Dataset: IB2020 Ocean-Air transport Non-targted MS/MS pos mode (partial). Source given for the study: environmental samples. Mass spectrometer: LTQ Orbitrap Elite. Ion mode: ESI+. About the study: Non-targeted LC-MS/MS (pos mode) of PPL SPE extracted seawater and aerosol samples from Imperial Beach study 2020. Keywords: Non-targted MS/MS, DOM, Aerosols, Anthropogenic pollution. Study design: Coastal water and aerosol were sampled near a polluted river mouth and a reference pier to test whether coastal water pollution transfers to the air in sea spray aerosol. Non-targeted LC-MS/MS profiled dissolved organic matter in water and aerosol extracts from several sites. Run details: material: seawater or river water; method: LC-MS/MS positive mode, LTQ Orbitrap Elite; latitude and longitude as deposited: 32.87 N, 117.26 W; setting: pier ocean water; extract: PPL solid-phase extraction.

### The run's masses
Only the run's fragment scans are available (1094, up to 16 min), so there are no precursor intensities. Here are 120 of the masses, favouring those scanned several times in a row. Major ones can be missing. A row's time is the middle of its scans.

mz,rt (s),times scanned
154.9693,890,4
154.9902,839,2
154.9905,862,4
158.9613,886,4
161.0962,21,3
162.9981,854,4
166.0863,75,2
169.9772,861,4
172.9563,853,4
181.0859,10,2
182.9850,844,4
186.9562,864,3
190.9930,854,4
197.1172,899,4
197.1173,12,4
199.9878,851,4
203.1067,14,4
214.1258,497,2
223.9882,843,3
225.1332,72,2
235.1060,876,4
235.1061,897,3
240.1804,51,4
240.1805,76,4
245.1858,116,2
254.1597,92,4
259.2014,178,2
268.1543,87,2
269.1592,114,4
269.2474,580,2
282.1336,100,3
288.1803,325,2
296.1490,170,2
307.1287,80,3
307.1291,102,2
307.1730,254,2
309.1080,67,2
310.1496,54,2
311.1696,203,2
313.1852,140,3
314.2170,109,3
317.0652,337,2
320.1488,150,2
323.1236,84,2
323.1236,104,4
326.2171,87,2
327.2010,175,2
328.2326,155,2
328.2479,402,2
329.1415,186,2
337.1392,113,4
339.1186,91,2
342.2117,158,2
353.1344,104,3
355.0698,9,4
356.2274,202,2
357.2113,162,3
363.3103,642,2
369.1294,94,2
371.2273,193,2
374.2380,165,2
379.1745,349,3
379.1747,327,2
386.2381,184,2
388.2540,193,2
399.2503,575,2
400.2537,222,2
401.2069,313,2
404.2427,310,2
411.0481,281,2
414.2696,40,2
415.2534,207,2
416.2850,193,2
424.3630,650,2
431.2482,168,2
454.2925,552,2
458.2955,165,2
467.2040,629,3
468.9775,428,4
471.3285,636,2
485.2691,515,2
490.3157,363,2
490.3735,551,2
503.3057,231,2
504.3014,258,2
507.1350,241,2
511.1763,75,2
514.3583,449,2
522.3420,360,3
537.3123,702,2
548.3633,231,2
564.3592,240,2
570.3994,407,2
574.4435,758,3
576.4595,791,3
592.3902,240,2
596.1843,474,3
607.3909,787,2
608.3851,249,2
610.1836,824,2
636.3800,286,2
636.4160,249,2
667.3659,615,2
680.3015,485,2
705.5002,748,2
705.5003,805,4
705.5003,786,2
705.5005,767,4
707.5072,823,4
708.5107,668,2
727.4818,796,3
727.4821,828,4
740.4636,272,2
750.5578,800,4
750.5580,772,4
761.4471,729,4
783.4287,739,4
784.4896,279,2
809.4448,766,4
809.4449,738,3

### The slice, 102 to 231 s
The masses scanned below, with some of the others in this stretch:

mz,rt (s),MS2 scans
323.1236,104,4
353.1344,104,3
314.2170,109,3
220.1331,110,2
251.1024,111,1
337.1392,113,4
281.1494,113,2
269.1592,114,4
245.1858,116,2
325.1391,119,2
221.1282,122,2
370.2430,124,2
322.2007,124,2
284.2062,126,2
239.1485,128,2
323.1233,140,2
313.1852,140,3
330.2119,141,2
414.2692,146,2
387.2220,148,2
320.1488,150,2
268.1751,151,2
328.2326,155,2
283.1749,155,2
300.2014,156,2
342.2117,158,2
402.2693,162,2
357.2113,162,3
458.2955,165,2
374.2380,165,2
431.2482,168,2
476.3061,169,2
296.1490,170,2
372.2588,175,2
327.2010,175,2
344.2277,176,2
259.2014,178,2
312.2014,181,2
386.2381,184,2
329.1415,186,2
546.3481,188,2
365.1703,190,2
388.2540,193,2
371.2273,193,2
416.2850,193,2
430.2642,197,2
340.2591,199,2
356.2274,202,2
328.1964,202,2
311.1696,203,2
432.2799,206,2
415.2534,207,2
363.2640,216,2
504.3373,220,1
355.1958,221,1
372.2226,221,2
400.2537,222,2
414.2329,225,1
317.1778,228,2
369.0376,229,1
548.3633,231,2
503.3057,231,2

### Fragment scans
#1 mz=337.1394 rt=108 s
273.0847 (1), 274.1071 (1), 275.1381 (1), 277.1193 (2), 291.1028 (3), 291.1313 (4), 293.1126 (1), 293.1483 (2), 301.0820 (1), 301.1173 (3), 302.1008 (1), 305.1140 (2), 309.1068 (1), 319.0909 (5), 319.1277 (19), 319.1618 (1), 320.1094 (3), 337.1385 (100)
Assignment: Tentative composition C16H21N2O6+.
Annotated peaks:
273.0847 C14H13N2O4+
275.1381 C15H19N2O3+ loss of CH2O3
293.1126 C14H17N2O5+ loss of C2H4O
293.1483 C15H21N2O4+ loss of CO2
301.1173 C16H17N2O4+ loss of 2 H2O
302.1008 C16H16NO5+ loss of H2O + NH3
309.1068 C14H17N2O6+ loss of C2H4
319.1277 C16H19N2O5+ loss of H2O
337.1385 C16H21N2O6+ precursor

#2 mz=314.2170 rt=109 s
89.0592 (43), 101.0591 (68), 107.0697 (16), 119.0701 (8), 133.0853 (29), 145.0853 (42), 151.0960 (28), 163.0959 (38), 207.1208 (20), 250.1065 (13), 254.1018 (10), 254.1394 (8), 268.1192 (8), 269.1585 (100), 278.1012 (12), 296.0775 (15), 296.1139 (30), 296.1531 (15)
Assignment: Likely formula C13H28O7 ([M+NH4]+, ion C13H32NO7+).
Annotated peaks:
89.0592 C4H9O2+
101.0591 C5H9O2+
107.0697 C4H11O3+
119.0701 C5H11O3+
133.0853 C6H13O3+
145.0853 C7H13O3+
151.0960 C6H15O4+ loss of C7H17NO3
163.0959 C7H15O4+
269.1585 C11H25O7+ loss of C2H7N

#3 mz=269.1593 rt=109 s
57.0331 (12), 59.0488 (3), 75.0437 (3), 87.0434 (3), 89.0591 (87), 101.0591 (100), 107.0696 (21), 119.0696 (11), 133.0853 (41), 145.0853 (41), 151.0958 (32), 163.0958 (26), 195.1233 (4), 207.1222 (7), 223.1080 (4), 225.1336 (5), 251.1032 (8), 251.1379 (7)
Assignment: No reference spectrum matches. Formula candidates: C11H25O7+, score 0.78. The first would be C11H24O7 as [M+H]+. Under C11H25O7+: assigned product ions: 207.1222 C9H19O5+, 163.0958 C7H15O4+, 151.0958 C6H15O4+, 145.0853 C7H13O3+, 133.0853 C6H13O3+, 119.0696 C5H11O3+, 107.0696 C4H11O3+, 101.0591 C5H9O2+, 89.0591 C4H9O2+, 57.0331 C3H5O+.

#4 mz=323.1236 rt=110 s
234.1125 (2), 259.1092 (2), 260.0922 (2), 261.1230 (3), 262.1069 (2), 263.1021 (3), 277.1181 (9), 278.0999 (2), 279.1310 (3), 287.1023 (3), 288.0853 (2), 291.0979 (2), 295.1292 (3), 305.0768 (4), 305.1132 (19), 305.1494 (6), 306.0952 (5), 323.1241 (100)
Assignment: Ion formula C15H19N2O6+; adduct and structure open.

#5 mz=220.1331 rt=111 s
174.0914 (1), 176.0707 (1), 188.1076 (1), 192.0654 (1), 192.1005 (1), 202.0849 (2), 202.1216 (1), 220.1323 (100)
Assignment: Ion formula C13H18NO2+; adduct and structure open. This scan alone may not settle the call.
Annotated peaks:
174.0914 C11H12NO+ loss of C2H6O
176.0707 C10H10NO2+ loss of C3H8
192.1005 C11H14NO2+ loss of C2H4
202.1216 C13H16NO+ loss of H2O
220.1323 C13H18NO2+ precursor

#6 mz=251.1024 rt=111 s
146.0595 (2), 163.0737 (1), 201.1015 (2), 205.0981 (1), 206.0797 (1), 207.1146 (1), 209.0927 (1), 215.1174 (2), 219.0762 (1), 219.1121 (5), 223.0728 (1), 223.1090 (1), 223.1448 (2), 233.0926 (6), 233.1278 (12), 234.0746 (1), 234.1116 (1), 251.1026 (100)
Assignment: Ion formula C12H15N2O4+; adduct and structure open. This scan alone may not settle the call.

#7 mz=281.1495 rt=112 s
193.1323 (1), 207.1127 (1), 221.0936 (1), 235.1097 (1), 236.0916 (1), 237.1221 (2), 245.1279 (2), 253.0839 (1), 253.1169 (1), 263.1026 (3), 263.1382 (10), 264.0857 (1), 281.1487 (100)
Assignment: Ion formula C14H21N2O4+; adduct and structure open. This scan alone may not settle the call.
Annotated peaks:
193.1323 C11H17N2O+ loss of C3H4O3
207.1127 C11H15N2O2+ loss of C3H6O2
236.0916 C12H14NO4+ loss of C2H7N
237.1221 C12H17N2O3+ loss of C2H4O
245.1279 C14H17N2O2+ loss of 2 H2O
253.1169 C12H17N2O4+ loss of C2H4
263.1382 C14H19N2O3+ loss of H2O
281.1487 C14H21N2O4+ precursor

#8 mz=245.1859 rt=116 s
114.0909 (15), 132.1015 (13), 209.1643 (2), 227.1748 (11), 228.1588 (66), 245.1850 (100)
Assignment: [M+H]+ of C12H24N2O3, probably N-(6-aminohexanoyl)-6-aminohexanoic acid, NCCCCCC(=O)NCCCCCC(=O)O. Likely class: Fatty Acyls.
Structure candidates for C12H24N2O3 [M+H]+, most likely first:
N-(6-aminohexanoyl)-6-aminohexanoic acid, NCCCCCC(=O)NCCCCCC(=O)O 0.74
none of these 0.26
Annotated peaks:
114.0909 C6H12NO+ loss of C6H13NO2
132.1015 C6H14NO2+ loss of C6H11NO
227.1748 C12H23N2O2+ loss of H2O
228.1588 C12H22NO3+ loss of NH3
245.1850 C12H25N2O3+ precursor

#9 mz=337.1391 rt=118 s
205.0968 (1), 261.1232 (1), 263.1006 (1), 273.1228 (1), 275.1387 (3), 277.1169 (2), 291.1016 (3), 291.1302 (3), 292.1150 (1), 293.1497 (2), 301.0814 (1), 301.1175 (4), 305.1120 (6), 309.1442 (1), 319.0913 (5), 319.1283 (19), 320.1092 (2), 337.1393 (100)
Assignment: Tentative composition C16H21N2O6+.
Annotated peaks:
205.0968 C11H13N2O2+ loss of C5H8O4
263.1006 C13H15N2O4+ loss of C3H6O2
273.1228 C15H17N2O3+ loss of CH2O2 + H2O
275.1387 C15H19N2O3+ loss of CH2O3
277.1169 C14H17N2O4+ loss of C2H4O2
301.1175 C16H17N2O4+ loss of 2 H2O
305.1120 C15H17N2O5+ loss of CH4O
319.1283 C16H19N2O5+ loss of H2O
337.1393 C16H21N2O6+ precursor

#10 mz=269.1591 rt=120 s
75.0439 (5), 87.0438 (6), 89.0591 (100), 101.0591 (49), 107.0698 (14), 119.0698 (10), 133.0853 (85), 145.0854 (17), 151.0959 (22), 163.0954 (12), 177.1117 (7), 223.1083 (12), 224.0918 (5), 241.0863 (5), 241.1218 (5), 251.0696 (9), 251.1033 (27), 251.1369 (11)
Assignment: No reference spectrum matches. Formula candidates: C11H25O7+, score 0.84. The first would be C11H24O7 as [M+H]+. Under C11H25O7+: fragments: 177.1117 C8H17O4+, 163.0954 C7H15O4+, 151.0959 C6H15O4+, 145.0854 C7H13O3+, 133.0853 C6H13O3+, 119.0698 C5H11O3+, 107.0698 C4H11O3+, 101.0591 C5H9O2+, 89.0591 C4H9O2+, 87.0438 C4H7O2+, 75.0439 C3H7O2+.

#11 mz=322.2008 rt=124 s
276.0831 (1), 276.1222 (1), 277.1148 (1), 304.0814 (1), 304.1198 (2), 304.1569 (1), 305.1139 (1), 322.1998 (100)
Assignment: Tentative composition C18H28NO4+. This spectrum alone may not be enough to confirm it.

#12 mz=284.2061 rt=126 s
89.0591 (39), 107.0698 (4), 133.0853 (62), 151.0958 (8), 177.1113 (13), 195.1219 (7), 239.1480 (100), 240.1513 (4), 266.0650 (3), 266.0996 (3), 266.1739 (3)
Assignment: Tentatively 3,6,9,12,15-Pentaoxaheptadecan-1-ol, CCOCCOCCOCCOCCOCCO (C12H26O6, [M+NH4]+). Likely class: Organooxygen compounds.
Structure candidates for C12H26O6 [M+NH4]+, most likely first:
3,6,9,12,15-Pentaoxaheptadecan-1-ol, CCOCCOCCOCCOCCOCCO 0.54
none of these 0.46
Annotated peaks:
89.0591 C4H9O2+
133.0853 C6H13O3+
151.0958 C6H15O4+ loss of C6H15NO2
195.1219 C8H19O5+ loss of C4H11NO
239.1480 C10H23O6+ loss of C2H7N

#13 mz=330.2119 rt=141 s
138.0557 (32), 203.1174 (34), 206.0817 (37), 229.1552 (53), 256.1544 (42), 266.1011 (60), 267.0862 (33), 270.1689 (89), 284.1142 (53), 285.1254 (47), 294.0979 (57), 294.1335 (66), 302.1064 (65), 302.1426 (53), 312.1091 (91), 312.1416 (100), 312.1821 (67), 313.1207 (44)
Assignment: Tentative composition C13H32NO8+. This ion alone may not settle the call.

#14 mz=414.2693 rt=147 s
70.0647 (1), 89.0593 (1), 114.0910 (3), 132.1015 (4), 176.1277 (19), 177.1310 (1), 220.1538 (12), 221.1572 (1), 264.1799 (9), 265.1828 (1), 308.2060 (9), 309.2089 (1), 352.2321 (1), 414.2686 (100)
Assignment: Likely formula C18H39NO9 ([M+H]+, ion C18H40NO9+).
Structure candidates for C18H39NO9 [M+H]+, most likely first:
OCCOCCOCCNCCOCCOCCOCCOCCOCCO 0.19
OCCOCCOCCN(CCOCCOCCO)CCOCCOCCO 0.11
OCCOCCOCCOCCOCCN(CCOCCO)CCOCCO (in silico) 0.03
none of these 0.67
Annotated peaks:
114.0910 C6H12NO+
132.1015 C6H14NO2+
176.1277 C8H18NO3+
220.1538 C10H22NO4+ loss of C8H18O5
264.1799 C12H26NO5+ loss of C6H14O4
308.2060 C14H30NO6+ loss of C4H10O3
352.2321 C16H34NO7+ loss of C2H6O2
414.2686 C18H40NO9+ precursor

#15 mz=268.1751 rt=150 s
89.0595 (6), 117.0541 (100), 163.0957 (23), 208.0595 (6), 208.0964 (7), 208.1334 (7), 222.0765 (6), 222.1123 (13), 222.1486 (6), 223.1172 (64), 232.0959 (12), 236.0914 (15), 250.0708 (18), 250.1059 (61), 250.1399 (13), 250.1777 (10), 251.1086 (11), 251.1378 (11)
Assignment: Likely formula C11H22O6 ([M+NH4]+, ion C11H26NO6+). Likely class: Carboxylic acids and derivatives. This scan alone may not settle the call.
Annotated peaks:
89.0595 C4H9O2+ loss of C7H17NO4
117.0541 C5H9O3+
163.0957 C7H15O4+ loss of C4H11NO2
223.1172 C9H19O6+ loss of C2H7N

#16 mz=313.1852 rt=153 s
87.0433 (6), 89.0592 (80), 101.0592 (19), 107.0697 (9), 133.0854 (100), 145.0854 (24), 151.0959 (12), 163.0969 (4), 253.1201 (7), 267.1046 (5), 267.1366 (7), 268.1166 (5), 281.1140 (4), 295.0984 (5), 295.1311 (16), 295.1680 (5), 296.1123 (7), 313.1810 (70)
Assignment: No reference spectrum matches. Formula candidates: C13H29O8+, score 0.62. The first would be C13H28O8 as [M+H]+. Under C13H29O8+: fragment formulas: 151.0959 C6H15O4+, 145.0854 C7H13O3+, 133.0854 C6H13O3+, 107.0697 C4H11O3+, 101.0592 C5H9O2+, 89.0592 C4H9O2+, 87.0433 C4H7O2+.

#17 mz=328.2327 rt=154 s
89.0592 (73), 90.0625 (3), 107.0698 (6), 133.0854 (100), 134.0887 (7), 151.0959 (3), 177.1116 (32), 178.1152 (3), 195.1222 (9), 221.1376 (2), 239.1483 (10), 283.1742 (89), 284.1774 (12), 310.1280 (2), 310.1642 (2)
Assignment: Likely formula C14H30O7 ([M+NH4]+, ion C14H34NO7+). Likely class: Organooxygen compounds.
Structure candidates for C14H30O7 [M+NH4]+, most likely first:
CCOCCOCCOCCOCCOCCOCCO 0.61
none of these 0.39
Annotated peaks:
89.0592 C4H9O2+
107.0698 C4H11O3+
133.0854 C6H13O3+
177.1116 C8H17O4+
195.1222 C8H19O5+ loss of C6H15NO2
239.1483 C10H23O6+ loss of C4H11NO
283.1742 C12H27O7+ loss of C2H7N

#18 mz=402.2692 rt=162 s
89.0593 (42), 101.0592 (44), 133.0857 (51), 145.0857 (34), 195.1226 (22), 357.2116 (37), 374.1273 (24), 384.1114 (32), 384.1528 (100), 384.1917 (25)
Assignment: Likely formula C17H36O9 ([M+NH4]+, ion C17H40NO9+).

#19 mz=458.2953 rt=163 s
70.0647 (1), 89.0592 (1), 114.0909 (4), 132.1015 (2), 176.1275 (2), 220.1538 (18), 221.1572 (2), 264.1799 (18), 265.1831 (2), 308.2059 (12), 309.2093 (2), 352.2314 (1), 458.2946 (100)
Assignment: Likely formula C20H43NO10 ([M+H]+, ion C20H44NO10+).
Structure candidates for C20H43NO10 [M+H]+, most likely first:
OCCOCCOCCOCCNCCOCCOCCOCCOCCOCCO 0.26
OCCOCCOCCOCCN(CCOCCOCCO)CCOCCOCCO (in silico) 0.03
OCCOCCOCCOCCN(CCOCCO)CCOCCOCCOCCO (in silico) 0.03
none of these 0.68
Annotated peaks:
114.0909 C6H12NO+
132.1015 C6H14NO2+
176.1275 C8H18NO3+
220.1538 C10H22NO4+
264.1799 C12H26NO5+ loss of C8H18O5
308.2059 C14H30NO6+ loss of C6H14O4
352.2314 C16H34NO7+ loss of C4H10O3
458.2946 C20H44NO10+ precursor

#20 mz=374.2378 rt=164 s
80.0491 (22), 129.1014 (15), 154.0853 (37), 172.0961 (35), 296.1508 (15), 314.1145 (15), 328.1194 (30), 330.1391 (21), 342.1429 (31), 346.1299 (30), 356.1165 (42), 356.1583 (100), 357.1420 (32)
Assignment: Ion formula C15H36NO9+; adduct and structure open. This scan alone may not settle the call.

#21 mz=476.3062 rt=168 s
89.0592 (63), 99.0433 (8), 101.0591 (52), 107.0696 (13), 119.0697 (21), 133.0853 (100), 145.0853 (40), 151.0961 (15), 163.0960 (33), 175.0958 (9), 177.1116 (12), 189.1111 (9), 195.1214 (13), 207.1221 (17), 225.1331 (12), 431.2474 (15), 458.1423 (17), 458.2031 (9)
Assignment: [M+NH4]+ of C20H42O11, probably decaethylene glycol, OCCOCCOCCOCCOCCOCCOCCOCCOCCOCCO.
Structure candidates for C20H42O11 [M+NH4]+, most likely first:
decaethylene glycol, OCCOCCOCCOCCOCCOCCOCCOCCOCCOCCO 0.82
none of these 0.18
Annotated peaks:
89.0592 C4H9O2+
99.0433 C5H7O2+
101.0591 C5H9O2+
107.0696 C4H11O3+
119.0697 C5H11O3+
133.0853 C6H13O3+
145.0853 C7H13O3+
151.0961 C6H15O4+
163.0960 C7H15O4+
175.0958 C8H15O4+
177.1116 C8H17O4+
189.1111 C9H17O4+
195.1214 C8H19O5+
207.1221 C9H19O5+
225.1331 C9H21O6+
431.2474 C18H39O11+ loss of C2H7N

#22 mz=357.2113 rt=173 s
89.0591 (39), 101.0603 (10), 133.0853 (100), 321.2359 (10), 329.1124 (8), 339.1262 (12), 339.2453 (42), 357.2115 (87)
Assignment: Tentative composition C15H33O9+.
Structure candidates for C15H32O9 [M+H]+, most likely first:
OCCOCCOCC(COCCOCCO)OCCOCCO 0.27
1,3-bis[2-[2-(2-hydroxyethoxy)ethoxy]ethoxy]propan-2-ol, OCCOCCOCCOCC(O)COCCOCCOCCO 0.06
COC(O)COCCOCCOCCOCCOCCOCCO 0.04
none of these 0.63
Annotated peaks:
89.0591 C4H9O2+
133.0853 C6H13O3+
357.2115 C15H33O9+ precursor

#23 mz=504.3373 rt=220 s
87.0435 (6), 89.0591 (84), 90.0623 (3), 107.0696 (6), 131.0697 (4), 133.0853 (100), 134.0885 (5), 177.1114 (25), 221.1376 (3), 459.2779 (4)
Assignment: Tentatively CCOCCOCCOCCOCCOCCOCCOCCOCCOCCOCCO (C22H46O11, [M+NH4]+).
Structure candidates for C22H46O11 [M+NH4]+, most likely first:
CCOCCOCCOCCOCCOCCOCCOCCOCCOCCOCCO 0.64
OCCOCCOCCOCCOCCCCOCCOCCOCCOCCOCCO 0.03
none of these 0.33
Annotated peaks:
87.0435 C4H7O2+
89.0591 C4H9O2+
107.0696 C4H11O3+
133.0853 C6H13O3+
177.1114 C8H17O4+

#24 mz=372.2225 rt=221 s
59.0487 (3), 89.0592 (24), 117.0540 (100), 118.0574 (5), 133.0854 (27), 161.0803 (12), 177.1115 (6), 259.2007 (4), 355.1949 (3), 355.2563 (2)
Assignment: [M+NH4]+ of C15H30O9, probably COC(=O)COCCOCCOCCOCCOCCOCCO. Likely class: Carboxylic acids and derivatives.
Structure candidates for C15H30O9 [M+NH4]+, most likely first:
COC(=O)COCCOCCOCCOCCOCCOCCO 0.73
O=C(O)CCOCCOCCOCCOCCOCCOCCO 0.05
none of these 0.22
Annotated peaks:
89.0592 C4H9O2+
117.0540 C5H9O3+
133.0854 C6H13O3+
161.0803 C7H13O4+
177.1115 C8H17O4+ loss of C7H17NO5

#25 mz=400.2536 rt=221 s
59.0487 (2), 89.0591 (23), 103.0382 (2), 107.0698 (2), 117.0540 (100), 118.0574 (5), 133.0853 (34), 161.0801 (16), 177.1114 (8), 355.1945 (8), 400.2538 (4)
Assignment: Likely formula C17H34O9 ([M+NH4]+, ion C17H38NO9+). Likely class: Carboxylic acids and derivatives.
Structure candidates for C17H34O9 [M+NH4]+, most likely first:
CCOCCOCCOCCOCCOCCOCCOCC(=O)OC 0.50
CCOC(=O)CCOCCOCCOCCOCCOCCOCCO 0.14
none of these 0.36
Annotated peaks:
89.0591 C4H9O2+
117.0540 C5H9O3+
133.0853 C6H13O3+
161.0801 C7H13O4+
177.1114 C8H17O4+
355.1945 C15H31O9+ loss of C2H7N
400.2538 C17H38NO9+ precursor

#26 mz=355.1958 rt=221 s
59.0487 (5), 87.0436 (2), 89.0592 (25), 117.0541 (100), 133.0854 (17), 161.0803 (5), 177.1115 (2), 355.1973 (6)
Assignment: Comes out with scan 24, and the two masses fit one molecule, C15H30O9, as [M+NH4]+ there and [M+H]+ here. Tentatively COC(=O)COCCOCCOCCOCCOCCOCCO (C15H30O9, [M+H]+). Likely class: Carboxylic acids and derivatives.
Structure candidates for C15H30O9 [M+H]+, most likely first:
COC(=O)COCCOCCOCCOCCOCCOCCO 0.62
none of these 0.38
Annotated peaks:
59.0487 C3H7O+
89.0592 C4H9O2+
117.0541 C5H9O3+
133.0854 C6H13O3+
161.0803 C7H13O4+ loss of C8H18O5
355.1973 C15H31O9+ precursor

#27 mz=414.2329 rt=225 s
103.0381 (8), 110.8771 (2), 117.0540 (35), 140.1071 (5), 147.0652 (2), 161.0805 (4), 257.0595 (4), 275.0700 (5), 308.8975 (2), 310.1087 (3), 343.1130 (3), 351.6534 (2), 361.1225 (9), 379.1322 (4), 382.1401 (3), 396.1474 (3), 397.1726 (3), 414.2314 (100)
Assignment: Likely formula C17H32O10 ([M+NH4]+, ion C17H36NO10+). This scan alone may not settle the call.
Structure candidates for C17H32O10 [M+NH4]+, most likely first:
COC(=O)CCOCCOCCOCCOCCOCCOCC(=O)OC 0.16
COC(=O)CCOCCOCCOCCOCCOCCOCCC(=O)O 0.07
CCOC(=O)COCCOCCOCCOCCOCCOCC(=O)OC (in silico) 0.07
none of these 0.70
Annotated peaks:
103.0381 C4H7O3+
117.0540 C5H9O3+
147.0652 C6H11O4+
161.0805 C7H13O4+
414.2314 C17H36NO10+ precursor

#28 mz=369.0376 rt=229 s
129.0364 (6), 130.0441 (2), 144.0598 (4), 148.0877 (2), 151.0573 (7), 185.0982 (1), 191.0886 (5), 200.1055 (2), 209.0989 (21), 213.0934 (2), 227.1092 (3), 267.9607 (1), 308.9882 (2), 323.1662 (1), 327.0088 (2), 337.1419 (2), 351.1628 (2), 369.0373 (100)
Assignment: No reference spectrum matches. Formula candidates: C16H18O4PS2+, score 0.31; C17H18ClO3S2+, score 0.12.

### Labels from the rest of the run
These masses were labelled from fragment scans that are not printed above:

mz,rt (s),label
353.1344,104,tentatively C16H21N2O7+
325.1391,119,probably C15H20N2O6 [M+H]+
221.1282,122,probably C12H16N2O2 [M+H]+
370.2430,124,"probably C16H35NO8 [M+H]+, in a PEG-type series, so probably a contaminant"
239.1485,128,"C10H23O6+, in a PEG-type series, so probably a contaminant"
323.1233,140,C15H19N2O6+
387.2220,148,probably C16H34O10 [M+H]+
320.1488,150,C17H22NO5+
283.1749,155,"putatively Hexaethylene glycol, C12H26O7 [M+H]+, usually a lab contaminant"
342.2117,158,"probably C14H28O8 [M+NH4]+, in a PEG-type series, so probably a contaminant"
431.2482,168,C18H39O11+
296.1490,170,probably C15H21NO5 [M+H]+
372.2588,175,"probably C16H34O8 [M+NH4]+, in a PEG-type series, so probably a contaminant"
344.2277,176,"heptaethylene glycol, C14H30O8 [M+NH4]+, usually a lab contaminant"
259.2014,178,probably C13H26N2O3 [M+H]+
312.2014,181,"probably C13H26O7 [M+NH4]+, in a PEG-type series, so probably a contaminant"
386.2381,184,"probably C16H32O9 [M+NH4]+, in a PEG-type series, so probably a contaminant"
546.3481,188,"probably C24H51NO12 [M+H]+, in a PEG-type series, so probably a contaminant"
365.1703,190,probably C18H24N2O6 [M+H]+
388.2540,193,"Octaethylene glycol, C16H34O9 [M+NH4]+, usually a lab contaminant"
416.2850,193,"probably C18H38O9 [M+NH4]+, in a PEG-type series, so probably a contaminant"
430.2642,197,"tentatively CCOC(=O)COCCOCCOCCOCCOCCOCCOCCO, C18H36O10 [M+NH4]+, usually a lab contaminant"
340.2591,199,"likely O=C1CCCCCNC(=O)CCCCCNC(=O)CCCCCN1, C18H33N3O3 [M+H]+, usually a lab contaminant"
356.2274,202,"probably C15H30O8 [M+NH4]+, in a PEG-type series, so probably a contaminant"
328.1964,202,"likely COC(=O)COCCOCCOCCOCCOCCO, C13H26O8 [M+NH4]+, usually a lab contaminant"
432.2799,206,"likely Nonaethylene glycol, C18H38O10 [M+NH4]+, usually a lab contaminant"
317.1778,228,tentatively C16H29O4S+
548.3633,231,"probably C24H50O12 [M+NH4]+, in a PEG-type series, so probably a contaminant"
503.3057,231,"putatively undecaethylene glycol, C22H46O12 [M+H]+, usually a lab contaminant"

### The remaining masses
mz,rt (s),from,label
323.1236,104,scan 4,probably C15H19N2O6+
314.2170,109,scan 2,probably C13H28O7 [M+NH4]+
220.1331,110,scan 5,probably C13H18NO2+
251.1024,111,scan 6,probably C12H15N2O4+
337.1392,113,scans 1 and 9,tentatively C16H21N2O6+
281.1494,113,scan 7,probably C14H21N2O4+
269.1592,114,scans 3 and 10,unknown
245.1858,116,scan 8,"likely N-(6-aminohexanoyl)-6-aminohexanoic acid, C12H24N2O3 [M+H]+, usually a lab contaminant"
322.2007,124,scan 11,tentatively C18H28NO4+
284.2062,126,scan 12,"tentatively 3,6,9,12,15-Pentaoxaheptadecan-1-ol, C12H26O6 [M+NH4]+, usually a lab contaminant"
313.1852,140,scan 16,unknown
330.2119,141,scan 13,tentatively C13H32NO8+
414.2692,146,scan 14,"probably C18H39NO9 [M+H]+, in a PEG-type series, so probably a contaminant"
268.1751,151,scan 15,"probably C11H22O6 [M+NH4]+, in a PEG-type series, so probably a contaminant"
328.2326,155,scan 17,"probably C14H30O7 [M+NH4]+, in a PEG-type series, so probably a contaminant"
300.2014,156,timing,"probably [M+NH4]+ of the molecule that gives 283.1749 (putatively Hexaethylene glycol), usually a lab contaminant"
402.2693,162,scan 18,probably C17H36O9 [M+NH4]+
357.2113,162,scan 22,tentatively C15H33O9+
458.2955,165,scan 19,"probably C20H43NO10 [M+H]+, in a PEG-type series, so probably a contaminant"
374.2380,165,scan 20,probably C15H36NO9+
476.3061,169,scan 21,"likely decaethylene glycol, C20H42O11 [M+NH4]+, usually a lab contaminant"
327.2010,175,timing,"probably [M+H]+ of the molecule that gives 344.2277 (heptaethylene glycol), usually a lab contaminant"
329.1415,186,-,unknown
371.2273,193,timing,"probably [M+H]+ of the molecule that gives 388.2540 (Octaethylene glycol), usually a lab contaminant"
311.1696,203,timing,"probably [M+H]+ of the molecule that gives 328.1964 (likely COC(=O)COCCOCCOCCOCCOCCO), usually a lab contaminant"
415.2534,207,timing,"probably [M+H]+ of the molecule that gives 432.2799 (likely Nonaethylene glycol), usually a lab contaminant"
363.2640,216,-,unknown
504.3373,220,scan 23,"tentatively CCOCCOCCOCCOCCOCCOCCOCCOCCOCCOCCO, C22H46O11 [M+NH4]+, usually a lab contaminant"
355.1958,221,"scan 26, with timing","probably [M+H]+ of the molecule that gives 372.2226 (likely COC(=O)COCCOCCOCCOCCOCCOCCO), usually a lab contaminant"
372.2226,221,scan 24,"likely COC(=O)COCCOCCOCCOCCOCCOCCO, C15H30O9 [M+NH4]+, usually a lab contaminant"
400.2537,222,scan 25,"probably C17H34O9 [M+NH4]+, in a PEG-type series, so probably a contaminant"
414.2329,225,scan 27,probably C17H32O10 [M+NH4]+
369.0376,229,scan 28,unknown

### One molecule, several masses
- At 155 s, 2 masses probably come from one molecule, putatively Hexaethylene glycol (C12H26O7), usually a lab contaminant: 283.1749 [M+H]+ and 300.2014 [M+NH4]+.
- At 176 s, 2 masses probably come from one molecule, heptaethylene glycol (C14H30O8), usually a lab contaminant: 344.2277 [M+NH4]+ and 327.2010 [M+H]+.
- At 193 s, 2 masses probably come from one molecule, Octaethylene glycol (C16H34O9), usually a lab contaminant: 388.2540 [M+NH4]+ and 371.2273 [M+H]+.
- At 202 s, 2 masses probably come from one molecule, likely COC(=O)COCCOCCOCCOCCOCCO (C13H26O8), usually a lab contaminant: 328.1964 [M+NH4]+ and 311.1696 [M+H]+.
- At 206 s, 2 masses probably come from one molecule, likely Nonaethylene glycol (C18H38O10), usually a lab contaminant: 432.2799 [M+NH4]+ and 415.2534 [M+H]+.
- At 221 s, 2 masses probably come from one molecule, likely COC(=O)COCCOCCOCCOCCOCCOCCO (C15H30O9), usually a lab contaminant: 372.2226 [M+NH4]+ and 355.1958 [M+H]+.